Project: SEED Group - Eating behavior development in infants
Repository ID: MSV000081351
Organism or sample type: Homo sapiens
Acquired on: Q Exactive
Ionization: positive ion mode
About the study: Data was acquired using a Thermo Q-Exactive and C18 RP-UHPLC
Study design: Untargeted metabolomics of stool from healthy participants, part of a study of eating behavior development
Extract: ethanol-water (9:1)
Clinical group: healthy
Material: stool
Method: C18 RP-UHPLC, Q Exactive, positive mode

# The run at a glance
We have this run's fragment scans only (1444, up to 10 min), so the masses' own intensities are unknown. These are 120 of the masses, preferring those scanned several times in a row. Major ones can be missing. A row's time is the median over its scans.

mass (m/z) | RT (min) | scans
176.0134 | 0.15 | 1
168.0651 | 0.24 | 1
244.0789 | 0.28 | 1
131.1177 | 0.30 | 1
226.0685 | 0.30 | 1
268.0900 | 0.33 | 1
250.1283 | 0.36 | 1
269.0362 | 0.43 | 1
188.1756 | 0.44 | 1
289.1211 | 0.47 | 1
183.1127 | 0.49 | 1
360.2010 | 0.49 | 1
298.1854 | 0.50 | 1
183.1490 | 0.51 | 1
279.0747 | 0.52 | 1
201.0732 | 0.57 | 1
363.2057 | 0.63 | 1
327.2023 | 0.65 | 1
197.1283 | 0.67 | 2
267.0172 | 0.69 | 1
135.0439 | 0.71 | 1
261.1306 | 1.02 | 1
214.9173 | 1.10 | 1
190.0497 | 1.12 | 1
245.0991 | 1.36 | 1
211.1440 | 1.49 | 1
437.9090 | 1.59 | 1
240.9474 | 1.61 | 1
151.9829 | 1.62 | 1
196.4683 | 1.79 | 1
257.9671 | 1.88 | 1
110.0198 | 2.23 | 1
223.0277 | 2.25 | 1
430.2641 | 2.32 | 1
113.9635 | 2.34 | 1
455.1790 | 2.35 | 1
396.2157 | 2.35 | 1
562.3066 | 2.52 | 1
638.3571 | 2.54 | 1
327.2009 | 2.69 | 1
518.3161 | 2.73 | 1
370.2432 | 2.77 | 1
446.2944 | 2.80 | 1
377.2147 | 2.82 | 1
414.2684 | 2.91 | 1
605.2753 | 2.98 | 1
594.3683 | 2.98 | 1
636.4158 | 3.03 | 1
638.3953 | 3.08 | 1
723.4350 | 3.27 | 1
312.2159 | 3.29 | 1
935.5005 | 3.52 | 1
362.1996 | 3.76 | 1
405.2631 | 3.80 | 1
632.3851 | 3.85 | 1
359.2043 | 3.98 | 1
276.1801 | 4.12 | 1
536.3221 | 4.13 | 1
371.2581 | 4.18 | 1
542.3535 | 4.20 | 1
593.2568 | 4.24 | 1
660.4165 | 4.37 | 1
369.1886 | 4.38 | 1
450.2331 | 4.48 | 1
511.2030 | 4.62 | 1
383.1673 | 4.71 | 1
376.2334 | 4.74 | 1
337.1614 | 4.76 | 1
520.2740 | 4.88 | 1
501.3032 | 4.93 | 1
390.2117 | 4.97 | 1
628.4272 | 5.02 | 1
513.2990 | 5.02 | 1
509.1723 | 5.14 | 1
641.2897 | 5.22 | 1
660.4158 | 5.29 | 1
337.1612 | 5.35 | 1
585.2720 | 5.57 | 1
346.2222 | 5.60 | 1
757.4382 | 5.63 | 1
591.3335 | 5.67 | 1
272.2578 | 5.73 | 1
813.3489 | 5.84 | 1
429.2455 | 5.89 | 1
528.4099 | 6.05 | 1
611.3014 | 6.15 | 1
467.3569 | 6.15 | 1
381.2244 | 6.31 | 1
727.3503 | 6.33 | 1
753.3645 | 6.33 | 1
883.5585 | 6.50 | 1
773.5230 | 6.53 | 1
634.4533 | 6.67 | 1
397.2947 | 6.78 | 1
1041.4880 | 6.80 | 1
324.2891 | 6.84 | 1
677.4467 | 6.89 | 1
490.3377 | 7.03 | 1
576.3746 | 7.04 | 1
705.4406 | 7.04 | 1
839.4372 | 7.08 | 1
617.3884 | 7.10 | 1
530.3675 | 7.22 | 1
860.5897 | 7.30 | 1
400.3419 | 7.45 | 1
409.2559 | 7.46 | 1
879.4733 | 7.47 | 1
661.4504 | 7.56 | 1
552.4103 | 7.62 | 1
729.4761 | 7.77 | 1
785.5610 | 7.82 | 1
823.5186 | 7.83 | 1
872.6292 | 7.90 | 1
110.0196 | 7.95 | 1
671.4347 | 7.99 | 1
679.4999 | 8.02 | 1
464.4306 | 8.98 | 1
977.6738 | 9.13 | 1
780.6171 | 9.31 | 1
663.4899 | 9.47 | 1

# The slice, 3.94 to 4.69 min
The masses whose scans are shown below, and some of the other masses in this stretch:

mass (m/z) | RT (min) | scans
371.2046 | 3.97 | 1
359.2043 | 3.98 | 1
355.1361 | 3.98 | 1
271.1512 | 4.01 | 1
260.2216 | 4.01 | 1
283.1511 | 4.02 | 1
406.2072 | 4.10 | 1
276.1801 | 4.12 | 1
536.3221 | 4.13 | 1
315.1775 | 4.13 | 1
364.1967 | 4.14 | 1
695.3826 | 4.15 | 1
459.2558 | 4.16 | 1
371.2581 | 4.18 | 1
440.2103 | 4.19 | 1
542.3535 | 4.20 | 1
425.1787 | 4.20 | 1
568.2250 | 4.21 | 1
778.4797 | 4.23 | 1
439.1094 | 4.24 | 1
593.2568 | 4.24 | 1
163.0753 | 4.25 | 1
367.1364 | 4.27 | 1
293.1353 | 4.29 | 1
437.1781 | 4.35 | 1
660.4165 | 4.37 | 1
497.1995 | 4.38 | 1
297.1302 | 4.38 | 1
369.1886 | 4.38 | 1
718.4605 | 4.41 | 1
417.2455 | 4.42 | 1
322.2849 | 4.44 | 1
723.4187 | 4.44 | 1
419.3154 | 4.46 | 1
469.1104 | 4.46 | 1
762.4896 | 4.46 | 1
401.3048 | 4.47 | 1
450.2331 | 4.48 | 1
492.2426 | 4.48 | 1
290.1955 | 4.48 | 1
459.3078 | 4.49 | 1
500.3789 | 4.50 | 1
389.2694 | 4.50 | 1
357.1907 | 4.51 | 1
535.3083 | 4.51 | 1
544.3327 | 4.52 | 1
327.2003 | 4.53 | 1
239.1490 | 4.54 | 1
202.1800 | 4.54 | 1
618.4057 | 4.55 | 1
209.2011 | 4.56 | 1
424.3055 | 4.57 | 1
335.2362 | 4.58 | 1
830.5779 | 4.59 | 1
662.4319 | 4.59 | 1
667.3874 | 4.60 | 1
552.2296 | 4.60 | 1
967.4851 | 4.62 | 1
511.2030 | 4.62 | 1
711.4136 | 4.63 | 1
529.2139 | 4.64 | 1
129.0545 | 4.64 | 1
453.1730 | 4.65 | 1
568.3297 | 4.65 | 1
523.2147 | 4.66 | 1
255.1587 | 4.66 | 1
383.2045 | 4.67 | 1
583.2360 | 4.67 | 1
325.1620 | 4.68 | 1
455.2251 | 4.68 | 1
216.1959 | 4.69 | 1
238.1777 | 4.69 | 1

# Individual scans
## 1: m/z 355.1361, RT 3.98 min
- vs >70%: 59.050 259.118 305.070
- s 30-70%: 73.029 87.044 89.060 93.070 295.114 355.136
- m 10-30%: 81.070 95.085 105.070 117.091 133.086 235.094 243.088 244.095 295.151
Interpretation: Likely formula C15H24O8 ([M+Na]+, ion C15H24NaO8+).
Peak assignments: m/z 59.050 C3H7O+; m/z 73.029 C3H5O2+; m/z 81.070 C6H9+; m/z 87.044 C4H7O2+; m/z 89.060 C4H9O2+; m/z 93.070 C7H9+; m/z 95.085 C7H11+; m/z 105.070 C8H9+; m/z 117.091 C6H13O2+; m/z 235.094 C11H16NaO4+ (loss of C4H8O4); m/z 244.095 C11H16O6+•; m/z 259.118 C12H19O6+ (loss of C3H5NaO2); m/z 295.114 C13H20NaO6+ (loss of C2H4O2); m/z 355.136 C15H24NaO8+ precursor

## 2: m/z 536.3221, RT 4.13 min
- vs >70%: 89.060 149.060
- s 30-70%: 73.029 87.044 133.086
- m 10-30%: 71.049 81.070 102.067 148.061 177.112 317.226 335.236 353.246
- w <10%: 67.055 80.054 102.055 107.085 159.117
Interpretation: Likely formula C29H45NO8 ([M+H]+, ion C29H46NO8+).
Peak assignments: m/z 67.055 C5H7+; m/z 71.049 C4H7O+; m/z 73.029 C3H5O2+; m/z 81.070 C6H9+; m/z 87.044 C4H7O2+; m/z 102.055 C4H8NO2+; m/z 107.085 C8H11+; m/z 148.061 C5H10NO4+; m/z 149.060 C9H9O2+; m/z 159.117 C12H15+; m/z 353.246 C24H33O2+ (loss of C5H13NO6)

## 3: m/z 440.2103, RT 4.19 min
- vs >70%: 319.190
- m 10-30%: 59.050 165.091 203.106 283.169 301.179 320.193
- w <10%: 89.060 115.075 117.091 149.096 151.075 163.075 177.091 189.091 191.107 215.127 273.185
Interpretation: The ion is C22H34NO6S+.
Peak assignments: m/z 59.050 C3H7O+; m/z 117.091 C6H13O2+; m/z 149.096 C10H13O+; m/z 151.075 C9H11O2+; m/z 163.075 C10H11O2+; m/z 165.091 C10H13O2+; m/z 177.091 C11H13O2+; m/z 189.091 C12H13O2+; m/z 203.106 C13H15O2+; m/z 273.185 C18H25O2+ (loss of C4H9NO4S); m/z 283.169 C19H23O2+; m/z 301.179 C19H25O3+ (loss of C3H9NO3S); m/z 319.190 C19H27O4+ (loss of C3H7NO2S)

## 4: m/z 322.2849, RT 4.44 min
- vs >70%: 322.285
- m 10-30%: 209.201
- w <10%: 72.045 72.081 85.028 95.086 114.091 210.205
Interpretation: The ion is C19H36N3O+.
Peak assignments: m/z 72.045 C3H6NO+; m/z 72.081 C4H10N+; m/z 95.086 C7H11+; m/z 114.091 C6H12NO+; m/z 209.201 C13H25N2+ (loss of C6H11NO); m/z 322.285 C19H36N3O+ precursor

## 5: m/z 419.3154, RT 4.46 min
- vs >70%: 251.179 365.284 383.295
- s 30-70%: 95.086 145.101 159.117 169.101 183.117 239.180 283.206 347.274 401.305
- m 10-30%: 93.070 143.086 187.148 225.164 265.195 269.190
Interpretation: Level 3: related to the [M+H-H2O]+ ion of a known compound, CC(CCC(O)CCO)C1CCC2C3C(O)CC4CC(O)CCC4(C)C3CC(O)C12C, with -H2 (-2.0157 Da). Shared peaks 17, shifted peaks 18. That gives C26H43O4+. The formula is firmer than the structure.
Peak assignments: m/z 93.070 C7H9+; m/z 95.086 C7H11+; m/z 143.086 C11H11+; m/z 145.101 C11H13+; m/z 159.117 C12H15+; m/z 169.101 C13H13+; m/z 183.117 C14H15+; m/z 187.148 C14H19+; m/z 225.164 C17H21+; m/z 347.274 C26H35+; m/z 365.284 C26H37O+ (loss of 3 H2O); m/z 383.295 C26H39O2+ (loss of 2 H2O)

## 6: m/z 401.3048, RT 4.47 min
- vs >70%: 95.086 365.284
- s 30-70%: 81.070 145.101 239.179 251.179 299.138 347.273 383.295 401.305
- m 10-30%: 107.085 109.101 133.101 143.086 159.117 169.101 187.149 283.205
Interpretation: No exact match. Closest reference: Alfaxalone, CC(=O)C1CCC2C3CCC4CC(O)CCC4(C)C3C(=O)CC12C ([M+H]+ 333.2424), shifted by +68.0626 (+C5H8). 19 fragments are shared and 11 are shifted. Formula C26H40O3, [M+H]+. Treat the relationship as a lead only.
Peak assignments: m/z 81.070 C6H9+; m/z 95.086 C7H11+; m/z 107.085 C8H11+; m/z 109.101 C8H13+; m/z 143.086 C11H11+; m/z 145.101 C11H13+; m/z 159.117 C12H15+; m/z 187.149 C14H19+; m/z 239.179 C18H23+ (loss of C8H18O3); m/z 283.205 C20H27O+ (loss of C6H14O2); m/z 347.273 C26H35+ (loss of 3 H2O); m/z 365.284 C26H37O+ (loss of 2 H2O); m/z 383.295 C26H39O2+ (loss of H2O); m/z 401.305 C26H41O3+ precursor

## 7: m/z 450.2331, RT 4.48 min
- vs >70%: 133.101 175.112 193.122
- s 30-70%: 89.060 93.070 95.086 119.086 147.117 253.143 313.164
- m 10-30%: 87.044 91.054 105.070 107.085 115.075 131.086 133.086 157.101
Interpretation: Likely formula C20H32O10 ([M+NH4]+, ion C20H36NO10+).
Peak assignments: m/z 87.044 C4H7O2+; m/z 89.060 C4H9O2+; m/z 91.054 C7H7+; m/z 93.070 C7H9+; m/z 95.086 C7H11+; m/z 105.070 C8H9+; m/z 107.085 C8H11+; m/z 115.075 C6H11O2+; m/z 119.086 C9H11+; m/z 131.086 C10H11+; m/z 147.117 C11H15+; m/z 157.101 C12H13+; m/z 175.112 C12H15O+; m/z 193.122 C12H17O2+; m/z 253.143 C14H21O4+ (loss of C6H15NO6); m/z 313.164 C16H25O6+ (loss of C4H11NO4)

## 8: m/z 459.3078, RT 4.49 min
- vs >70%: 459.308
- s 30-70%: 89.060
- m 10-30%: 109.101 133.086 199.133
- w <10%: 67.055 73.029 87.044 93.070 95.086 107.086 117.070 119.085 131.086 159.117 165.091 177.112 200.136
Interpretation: Tentative composition C26H44NaO5+. This ion alone may not settle the call.
Peak assignments: m/z 67.055 C5H7+; m/z 73.029 C3H5O2+; m/z 87.044 C4H7O2+; m/z 93.070 C7H9+; m/z 95.086 C7H11+; m/z 107.086 C8H11+; m/z 109.101 C8H13+; m/z 117.070 C9H9+; m/z 119.085 C9H11+; m/z 131.086 C10H11+; m/z 159.117 C12H15+; m/z 165.091 C10H13O2+; m/z 199.133 C11H19O3+; m/z 459.308 C26H44NaO5+ precursor

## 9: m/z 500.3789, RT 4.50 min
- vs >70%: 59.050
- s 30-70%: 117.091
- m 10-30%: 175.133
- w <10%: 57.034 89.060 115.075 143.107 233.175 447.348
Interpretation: [M+NH4]+ of C24H50O9, probably PPG (8), CC(O)COC(C)COC(C)COC(C)COC(C)COC(C)COC(C)COC(C)CO. Likely class: Organooxygen compounds.
Candidates for C24H50O9 [M+NH4]+, with the chance of each: PPG (8), CC(O)COC(C)COC(C)COC(C)COC(C)COC(C)COC(C)COC(C)CO: 72%; CC(O)COC(C)COC(C)COC(C)COCC(C)OCC(C)OCC(C)OCC(C)O: 6%; something else: 22%
Peak assignments: m/z 57.034 C3H5O+; m/z 59.050 C3H7O+; m/z 117.091 C6H13O2+; m/z 175.133 C9H19O3+; m/z 233.175 C12H25O4+

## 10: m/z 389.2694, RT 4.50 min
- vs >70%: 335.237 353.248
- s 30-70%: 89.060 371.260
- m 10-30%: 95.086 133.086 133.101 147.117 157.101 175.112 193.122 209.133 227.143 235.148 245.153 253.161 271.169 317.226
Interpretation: Likely formula C24H40O6 ([M+H-2H2O]+, ion C24H37O4+).
Candidates, with the chance of each: 3beta,7alpha,12alpha-Trihydroxychol-5-en-24-oic Acid, CC(CCC(=O)O)C1CCC2C3C(O)C=C4CC(O)CCC4(C)C3CC(O)C12C as [M+H-H2O]+: 11%; CC(CCC(=O)O)C1CCC2C3C(O)C(O)C4CC(O)CCC4(C)C3CC(O)C12C as [M+H-2H2O]+: 5%; CC(CCC(=O)O)C1CCC2C3C(=O)C(O)C4CC(O)CCC4(C)C3CCC12C as [M+H-H2O]+: 4%; something else: 80%
Peak assignments: m/z 95.086 C7H11+; m/z 147.117 C11H15+; m/z 157.101 C12H13+; m/z 175.112 C12H15O+; m/z 193.122 C12H17O2+ (loss of C12H20O2); m/z 209.133 C16H17+; m/z 227.143 C16H19O+ (loss of C8H18O3); m/z 245.153 C16H21O2+ (loss of C8H16O2); m/z 271.169 C18H23O2+ (loss of C6H14O2); m/z 317.226 C24H29+; m/z 335.237 C24H31O+ (loss of 3 H2O); m/z 353.248 C24H33O2+ (loss of 2 H2O); m/z 371.260 C24H35O3+ (loss of H2O)

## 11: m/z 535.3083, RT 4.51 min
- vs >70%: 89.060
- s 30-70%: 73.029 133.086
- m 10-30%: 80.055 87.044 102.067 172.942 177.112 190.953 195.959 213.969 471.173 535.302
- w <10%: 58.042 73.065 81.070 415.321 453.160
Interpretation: Tentatively CCCCCC(=O)OCCOCCOCCOCCOCCOCCOCCOCCOCCO (C24H48O11, [M+Na]+). This ion alone may not settle the call.
Peak assignments: m/z 73.029 C3H5O2+; m/z 73.065 C4H9O+; m/z 81.070 C6H9+; m/z 87.044 C4H7O2+; m/z 89.060 C4H9O2+; m/z 177.112 C8H17O4+

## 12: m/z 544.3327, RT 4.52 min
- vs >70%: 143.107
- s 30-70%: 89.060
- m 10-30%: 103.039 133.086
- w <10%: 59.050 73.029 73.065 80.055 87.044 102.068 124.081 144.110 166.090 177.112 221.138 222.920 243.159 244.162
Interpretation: [M+NH4]+ of C24H46O12, probably CCCCCC(=O)OCCOCCOCCOCCOCCOCCOCCOCCOCC(=O)O.
Candidates for C24H46O12 [M+NH4]+, with the chance of each: CCCCCC(=O)OCCOCCOCCOCCOCCOCCOCCOCCOCC(=O)O: 73%; something else: 27%
Peak assignments: m/z 73.029 C3H5O2+; m/z 87.044 C4H7O2+; m/z 89.060 C4H9O2+; m/z 103.039 C4H7O3+ (piece *CCOCC(=O)O); m/z 143.107 C8H15O2+ (piece *CCOC(=O)CCCCC); m/z 177.112 C8H17O4+; m/z 243.159 C13H23O4+

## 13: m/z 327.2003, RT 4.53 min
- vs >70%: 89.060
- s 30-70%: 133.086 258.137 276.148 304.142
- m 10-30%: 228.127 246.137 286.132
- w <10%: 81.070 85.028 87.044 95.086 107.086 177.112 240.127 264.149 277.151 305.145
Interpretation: Tentatively heptaethylene glycol, OCCOCCOCCOCCOCCOCCOCCO (C14H30O8, [M+H]+). Much of the strong signal is not assigned to this ion.

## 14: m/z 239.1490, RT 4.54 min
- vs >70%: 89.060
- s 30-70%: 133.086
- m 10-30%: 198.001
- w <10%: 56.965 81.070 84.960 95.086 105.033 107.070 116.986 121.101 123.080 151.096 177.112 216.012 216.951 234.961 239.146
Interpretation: [M+H]+ of C10H22O6, probably pentaethylene glycol, OCCOCCOCCOCCOCCO.
Candidates for C10H22O6 [M+H]+, with the chance of each: pentaethylene glycol, OCCOCCOCCOCCOCCO: 85%; something else: 15%
Peak assignments: m/z 89.060 C4H9O2+ (piece *CCOCCO); m/z 123.080 C8H11O+; m/z 239.146 C10H23O6+ precursor

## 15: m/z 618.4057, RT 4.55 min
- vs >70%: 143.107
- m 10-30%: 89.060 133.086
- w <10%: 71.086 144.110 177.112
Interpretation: [M+NH4]+ of C28H56O13, probably CCCCCC(=O)OCCOCCOCCOCCOCCOCCOCCOCCOCCOCCOCCO.
Candidates for C28H56O13 [M+NH4]+, with the chance of each: CCCCCC(=O)OCCOCCOCCOCCOCCOCCOCCOCCOCCOCCOCCO: 72%; CCC(C)(C)C(=O)OCCOCCOCCOCCOCCOCCOCCOCCOCCOCCOCCO: 3%; something else: 25%
Peak assignments: m/z 89.060 C4H9O2+ (piece *CCOCCO); m/z 143.107 C8H15O2+ (piece *CCOC(=O)CCCCC)

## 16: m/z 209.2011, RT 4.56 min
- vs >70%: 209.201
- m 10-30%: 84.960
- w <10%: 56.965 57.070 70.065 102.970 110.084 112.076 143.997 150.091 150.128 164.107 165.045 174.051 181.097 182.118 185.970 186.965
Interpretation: Tentative composition C13H25N2+. This scan alone may not settle the call.

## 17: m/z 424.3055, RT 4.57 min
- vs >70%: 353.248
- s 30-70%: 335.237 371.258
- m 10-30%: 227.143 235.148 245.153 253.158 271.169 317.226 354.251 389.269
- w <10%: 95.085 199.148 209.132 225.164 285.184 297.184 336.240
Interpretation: Tentatively 7-Ketodeoxycholic acid, CC(CCC(=O)O)C1CCC2C3C(=O)CC4CC(O)CCC4(C)C3CC(O)C12C (C24H38O5, [M+NH4]+).
Candidates for C24H38O5 [M+NH4]+, with the chance of each: 7-Ketodeoxycholic acid, CC(CCC(=O)O)C1CCC2C3C(=O)CC4CC(O)CCC4(C)C3CC(O)C12C: 67%; something else: 33%
Peak assignments: m/z 95.085 C7H11+; m/z 199.148 C15H19+; m/z 209.132 C16H17+; m/z 225.164 C17H21+; m/z 227.143 C16H19O+; m/z 335.237 C24H31O+; m/z 353.248 C24H33O2+; m/z 371.258 C24H35O3+ (loss of 2 H2O + NH3); m/z 389.269 C24H37O4+ (loss of H2O + NH3)

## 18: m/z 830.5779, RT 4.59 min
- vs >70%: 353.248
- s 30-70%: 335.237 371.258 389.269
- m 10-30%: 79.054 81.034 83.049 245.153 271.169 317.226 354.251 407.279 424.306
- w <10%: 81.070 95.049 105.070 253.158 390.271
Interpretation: Appears at about the same time as scan 17, and together they fit one molecule, C24H38O5, as [M+NH4]+ there and [2M+NH4]+ here. So this ion is probably C48H80NO10+.
Peak assignments: m/z 79.054 C6H7+; m/z 81.034 C5H5O+; m/z 81.070 C6H9+; m/z 83.049 C5H7O+; m/z 95.049 C6H7O+; m/z 105.070 C8H9+; m/z 245.153 C16H21O2+; m/z 253.158 C18H21O+; m/z 271.169 C18H23O2+; m/z 317.226 C24H29+; m/z 335.237 C24H31O+; m/z 353.248 C24H33O2+; m/z 371.258 C24H35O3+; m/z 389.269 C24H37O4+; m/z 407.279 C24H39O5+; m/z 424.306 C24H42NO5+

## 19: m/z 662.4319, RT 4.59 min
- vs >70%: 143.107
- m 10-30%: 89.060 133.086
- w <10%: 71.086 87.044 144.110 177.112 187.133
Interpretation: [M+NH4]+ of C30H60O14, probably CCCCCC(=O)OCCOCCOCCOCCOCCOCCOCCOCCOCCOCCOCCOCCO.
Candidates for C30H60O14 [M+NH4]+, with the chance of each: CCCCCC(=O)OCCOCCOCCOCCOCCOCCOCCOCCOCCOCCOCCOCCO: 74%; something else: 26%
Peak assignments: m/z 89.060 C4H9O2+ (piece *CCOCCO); m/z 143.107 C8H15O2+ (piece *CCOC(=O)CCCCC)

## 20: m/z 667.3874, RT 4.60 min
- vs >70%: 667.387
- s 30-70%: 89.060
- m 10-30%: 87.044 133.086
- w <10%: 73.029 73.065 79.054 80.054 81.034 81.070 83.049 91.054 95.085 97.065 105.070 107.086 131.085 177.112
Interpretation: Comes out with scan 19, and the two masses fit one molecule, C30H60O14, as [M+NH4]+ there and [M+Na]+ here. Tentatively CCCCCC(=O)OCCOCCOCCOCCOCCOCCOCCOCCOCCOCCOCCOCCO (C30H60O14, [M+Na]+). This ion alone may not settle the call.
Peak assignments: m/z 73.029 C3H5O2+; m/z 73.065 C4H9O+; m/z 79.054 C6H7+; m/z 81.034 C5H5O+; m/z 81.070 C6H9+; m/z 83.049 C5H7O+; m/z 87.044 C4H7O2+; m/z 89.060 C4H9O2+; m/z 91.054 C7H7+; m/z 95.085 C7H11+; m/z 97.065 C6H9O+; m/z 105.070 C8H9+; m/z 107.086 C8H11+; m/z 131.085 C10H11+; m/z 177.112 C8H17O4+; m/z 667.387 C30H60NaO14+ precursor

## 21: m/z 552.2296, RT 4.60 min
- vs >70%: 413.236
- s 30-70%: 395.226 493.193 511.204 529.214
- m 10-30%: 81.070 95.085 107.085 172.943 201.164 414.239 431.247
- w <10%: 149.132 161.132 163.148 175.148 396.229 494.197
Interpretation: Low-mass fragments fit 163.148 C12H19+, 161.132 C12H17+, 149.132 C11H17+, 107.085 C8H11+, 95.085 C7H11+, 81.070 C6H9+.

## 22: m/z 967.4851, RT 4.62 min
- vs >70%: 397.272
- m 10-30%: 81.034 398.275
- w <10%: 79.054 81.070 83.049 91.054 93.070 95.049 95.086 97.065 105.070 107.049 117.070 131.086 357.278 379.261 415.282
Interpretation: [2M+Na]+ of C24H40O7S; a weak lead is CC(CCC(=O)O)C1CCC2C3CCC4CC(OS(=O)(=O)O)CCC4(C)C3CC(O)C12C or something close to it. This ion alone may not settle the call.
Peak assignments: m/z 79.054 C6H7+; m/z 81.034 C5H5O+; m/z 83.049 C5H7O+; m/z 91.054 C7H7+; m/z 131.086 C10H11+; m/z 379.261 C24H36NaO2+; m/z 397.272 C24H38NaO3+

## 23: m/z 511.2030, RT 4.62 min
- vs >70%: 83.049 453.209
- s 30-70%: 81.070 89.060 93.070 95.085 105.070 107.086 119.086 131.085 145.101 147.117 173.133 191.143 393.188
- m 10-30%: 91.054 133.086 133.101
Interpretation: Candidate ion formulas, none certain: C22H31N4O10+ 0.09. Low-mass fragments fit 173.133 C13H17+, 147.117 C11H15+, 145.101 C11H13+, 131.085 C10H11+, 119.086 C9H11+, 107.086 C8H11+, 105.070 C8H9+, 95.085 C7H11+, 93.070 C7H9+, 91.054 C7H7+, 89.060 C4H9O2+, 83.049 C5H7O+, 81.070 C6H9+. Possible markers: 91.054 (benzyl or tropylium), 89.060 (polyethylene glycol unit).

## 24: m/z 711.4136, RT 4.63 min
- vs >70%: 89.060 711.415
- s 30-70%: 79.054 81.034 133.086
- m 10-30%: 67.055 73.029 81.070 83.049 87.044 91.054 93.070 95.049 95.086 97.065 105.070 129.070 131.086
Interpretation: Likely formula C32H64O15 ([M+Na]+, ion C32H64NaO15+). This ion alone may not settle the call.
Peak assignments: m/z 67.055 C5H7+; m/z 73.029 C3H5O2+; m/z 79.054 C6H7+; m/z 81.034 C5H5O+; m/z 81.070 C6H9+; m/z 83.049 C5H7O+; m/z 87.044 C4H7O2+; m/z 89.060 C4H9O2+; m/z 91.054 C7H7+; m/z 93.070 C7H9+; m/z 95.049 C6H7O+; m/z 95.086 C7H11+; m/z 97.065 C6H9O+; m/z 105.070 C8H9+; m/z 129.070 C10H9+; m/z 131.086 C10H11+; m/z 711.415 C32H64NaO15+ precursor

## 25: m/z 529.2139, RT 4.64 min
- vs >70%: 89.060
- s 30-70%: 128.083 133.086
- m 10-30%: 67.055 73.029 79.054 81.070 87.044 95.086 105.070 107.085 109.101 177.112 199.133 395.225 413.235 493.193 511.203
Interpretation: Candidate ion formulas, none certain: C21H37O15+ 0.76. If right, neutral C21H36O15, [M+H]+. Assuming C21H37O15+: fragment formulas: 511.203 C21H35O14+, 493.193 C21H33O13+, 199.133 C11H19O3+, 177.112 C8H17O4+, 109.101 C8H13+, 107.085 C8H11+, 105.070 C8H9+, 95.086 C7H11+, 89.060 C4H9O2+, 87.044 C4H7O2+, 81.070 C6H9+, 79.054 C6H7+, 73.029 C3H5O2+, 67.055 C5H7+. Losses from the precursor: H2O to 511.203, 2 H2O to 493.193.

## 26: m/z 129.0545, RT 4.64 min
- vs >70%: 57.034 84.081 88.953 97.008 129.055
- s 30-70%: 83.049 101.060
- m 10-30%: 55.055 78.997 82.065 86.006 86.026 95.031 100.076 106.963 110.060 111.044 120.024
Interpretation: Losses from the precursor: H2O to 111.044, CO to 101.060, CH2O2 to 83.049, C2H2O3 to 55.055. Low-mass fragments fit 111.044 C6H7O2+, 101.060 C5H9O2+, 83.049 C5H7O+, 57.034 C3H5O+, 55.055 C4H7+.

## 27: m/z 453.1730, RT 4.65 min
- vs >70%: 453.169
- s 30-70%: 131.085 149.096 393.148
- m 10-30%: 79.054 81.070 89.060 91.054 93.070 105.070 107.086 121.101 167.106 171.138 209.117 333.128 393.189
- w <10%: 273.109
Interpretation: Losses from the precursor: C6H12O6 to 273.109. Low-mass fragments fit 171.138 C10H19O2+, 149.096 C10H13O+, 131.085 C10H11+, 121.101 C9H13+, 107.086 C8H11+, 105.070 C8H9+, 93.070 C7H9+, 91.054 C7H7+, 89.060 C4H9O2+, 81.070 C6H9+, 79.054 C6H7+. Possible markers: 91.054 (benzyl or tropylium), 89.060 (polyethylene glycol unit).

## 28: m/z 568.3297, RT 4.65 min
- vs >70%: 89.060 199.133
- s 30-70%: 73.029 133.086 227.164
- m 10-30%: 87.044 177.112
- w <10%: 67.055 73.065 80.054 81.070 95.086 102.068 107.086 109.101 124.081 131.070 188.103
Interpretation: Candidate ion formulas, none certain: C30H50NO7S+ 0.37. Low-mass fragments fit 131.070 C6H11O3+, 109.101 C8H13+, 107.086 C8H11+, 95.086 C7H11+, 89.060 C4H9O2+, 87.044 C4H7O2+, 81.070 C6H9+, 73.065 C4H9O+, 73.029 C3H5O2+, 67.055 C5H7+. Possible markers: 89.060 (polyethylene glycol unit).

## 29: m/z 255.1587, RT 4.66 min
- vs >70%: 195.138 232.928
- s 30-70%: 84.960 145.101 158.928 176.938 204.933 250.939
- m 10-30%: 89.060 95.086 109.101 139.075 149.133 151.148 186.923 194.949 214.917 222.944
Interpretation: The ion is C14H23O4+. This scan alone may not settle the call. Much of the strong signal is not assigned to this ion.

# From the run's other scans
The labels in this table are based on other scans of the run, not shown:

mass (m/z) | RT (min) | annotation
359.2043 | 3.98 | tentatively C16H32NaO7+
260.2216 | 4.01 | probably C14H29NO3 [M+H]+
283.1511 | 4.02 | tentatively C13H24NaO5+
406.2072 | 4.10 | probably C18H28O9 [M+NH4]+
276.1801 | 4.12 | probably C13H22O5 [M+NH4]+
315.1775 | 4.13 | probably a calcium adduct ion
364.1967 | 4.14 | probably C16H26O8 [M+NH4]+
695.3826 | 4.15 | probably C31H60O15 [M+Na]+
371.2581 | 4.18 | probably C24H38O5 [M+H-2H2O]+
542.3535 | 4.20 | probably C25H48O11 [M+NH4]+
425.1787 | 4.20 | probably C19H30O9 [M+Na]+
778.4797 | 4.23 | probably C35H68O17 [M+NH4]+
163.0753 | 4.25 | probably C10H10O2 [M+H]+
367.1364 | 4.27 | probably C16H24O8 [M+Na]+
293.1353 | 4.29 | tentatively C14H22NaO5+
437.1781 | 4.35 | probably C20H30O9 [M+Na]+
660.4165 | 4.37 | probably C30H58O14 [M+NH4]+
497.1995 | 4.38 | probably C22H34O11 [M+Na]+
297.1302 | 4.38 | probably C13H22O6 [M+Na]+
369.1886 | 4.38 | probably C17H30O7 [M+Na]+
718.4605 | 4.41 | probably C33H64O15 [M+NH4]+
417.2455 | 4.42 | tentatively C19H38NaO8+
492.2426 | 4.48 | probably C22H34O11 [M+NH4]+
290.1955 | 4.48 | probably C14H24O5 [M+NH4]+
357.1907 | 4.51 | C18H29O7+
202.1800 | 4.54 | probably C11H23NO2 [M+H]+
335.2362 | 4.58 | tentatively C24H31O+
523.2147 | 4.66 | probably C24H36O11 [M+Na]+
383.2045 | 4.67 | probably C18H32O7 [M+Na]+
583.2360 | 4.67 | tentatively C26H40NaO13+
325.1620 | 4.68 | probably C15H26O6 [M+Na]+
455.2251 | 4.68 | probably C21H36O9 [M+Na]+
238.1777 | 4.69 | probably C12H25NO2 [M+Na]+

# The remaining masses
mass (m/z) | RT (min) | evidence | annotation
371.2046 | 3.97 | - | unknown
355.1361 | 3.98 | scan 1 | probably C15H24O8 [M+Na]+
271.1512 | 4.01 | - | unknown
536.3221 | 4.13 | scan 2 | probably C29H45NO8 [M+H]+
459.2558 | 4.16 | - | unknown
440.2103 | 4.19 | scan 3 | C22H34NO6S+
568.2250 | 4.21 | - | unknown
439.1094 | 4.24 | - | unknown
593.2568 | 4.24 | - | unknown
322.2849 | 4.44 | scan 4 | C19H36N3O+
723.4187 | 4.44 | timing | probably [M+Na]+ of the molecule that gives 718.4605 (C33H64O15)
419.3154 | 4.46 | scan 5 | C26H43O4+
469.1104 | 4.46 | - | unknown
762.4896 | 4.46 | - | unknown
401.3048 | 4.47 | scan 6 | probably C26H40O3 [M+H]+
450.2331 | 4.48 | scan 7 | probably C20H32O10 [M+NH4]+
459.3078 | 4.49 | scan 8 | tentatively C26H44NaO5+
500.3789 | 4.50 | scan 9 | likely PPG (8), C24H50O9 [M+NH4]+, usually a lab contaminant
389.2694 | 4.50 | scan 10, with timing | probably [M+H-H2O]+ of the molecule that gives 424.3055 (tentatively 7-Ketodeoxycholic acid)
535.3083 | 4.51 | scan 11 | tentatively CCCCCC(=O)OCCOCCOCCOCCOCCOCCOCCOCCOCCO, C24H48O11 [M+Na]+, usually a lab contaminant
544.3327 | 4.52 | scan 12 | likely CCCCCC(=O)OCCOCCOCCOCCOCCOCCOCCOCCOCC(=O)O, C24H46O12 [M+NH4]+, usually a lab contaminant
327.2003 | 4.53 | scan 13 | tentatively heptaethylene glycol, C14H30O8 [M+H]+ (the spectrum may be mixed), usually a lab contaminant
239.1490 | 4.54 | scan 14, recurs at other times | likely pentaethylene glycol, C10H22O6 [M+H]+, usually a lab contaminant (perhaps background, or a peak's tail)
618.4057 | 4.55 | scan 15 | likely CCCCCC(=O)OCCOCCOCCOCCOCCOCCOCCOCCOCCOCCOCCO, C28H56O13 [M+NH4]+, usually a lab contaminant
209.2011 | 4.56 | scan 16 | tentatively C13H25N2+
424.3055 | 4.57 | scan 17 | tentatively 7-Ketodeoxycholic acid, C24H38O5 [M+NH4]+
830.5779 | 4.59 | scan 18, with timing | probably [2M+NH4]+ of the molecule that gives 424.3055 (tentatively 7-Ketodeoxycholic acid)
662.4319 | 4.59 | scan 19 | likely CCCCCC(=O)OCCOCCOCCOCCOCCOCCOCCOCCOCCOCCOCCOCCO, C30H60O14 [M+NH4]+, usually a lab contaminant
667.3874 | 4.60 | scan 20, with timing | probably [M+Na]+ of the molecule that gives 662.4319 (C30H60O14), usually a lab contaminant
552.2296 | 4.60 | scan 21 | unknown
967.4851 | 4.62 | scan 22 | tentatively CC(CCC(=O)O)C1CCC2C3CCC4CC(OS(=O)(=O)O)CCC4(C)C3CC(O)C12C or an isomer, C24H40O7S [2M+Na]+
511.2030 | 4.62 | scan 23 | unknown
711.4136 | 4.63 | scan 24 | probably C32H64O15 [M+Na]+
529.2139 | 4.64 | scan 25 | unknown
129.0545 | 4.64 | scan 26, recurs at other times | unknown (perhaps background, or a peak's tail)
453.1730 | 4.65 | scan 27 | unknown
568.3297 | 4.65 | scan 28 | unknown
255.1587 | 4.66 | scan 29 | probably C14H23O4+ (the spectrum may be mixed)
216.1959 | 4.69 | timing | probably [M+H]+ of the molecule that gives 238.1777 (C12H25NO2)

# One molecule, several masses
- At 4.41 min, 2 masses probably come from one molecule, C33H64O15: 718.4605 [M+NH4]+ and 723.4187 [M+Na]+.
- At 4.57 min, 3 masses probably come from one molecule, tentatively 7-Ketodeoxycholic acid (C24H38O5): 424.3055 [M+NH4]+, 389.2694 [M+H-H2O]+ and 830.5779 [2M+NH4]+.
- At 4.59 min, 2 masses probably come from one molecule, likely CCCCCC(=O)OCCOCCOCCOCCOCCOCCOCCOCCOCCOCCOCCOCCO (C30H60O14), usually a lab contaminant: 662.4319 [M+NH4]+ and 667.3874 [M+Na]+.
- At 4.69 min, 2 masses probably come from one molecule, C12H25NO2: 238.1777 [M+Na]+ and 216.1959 [M+H]+.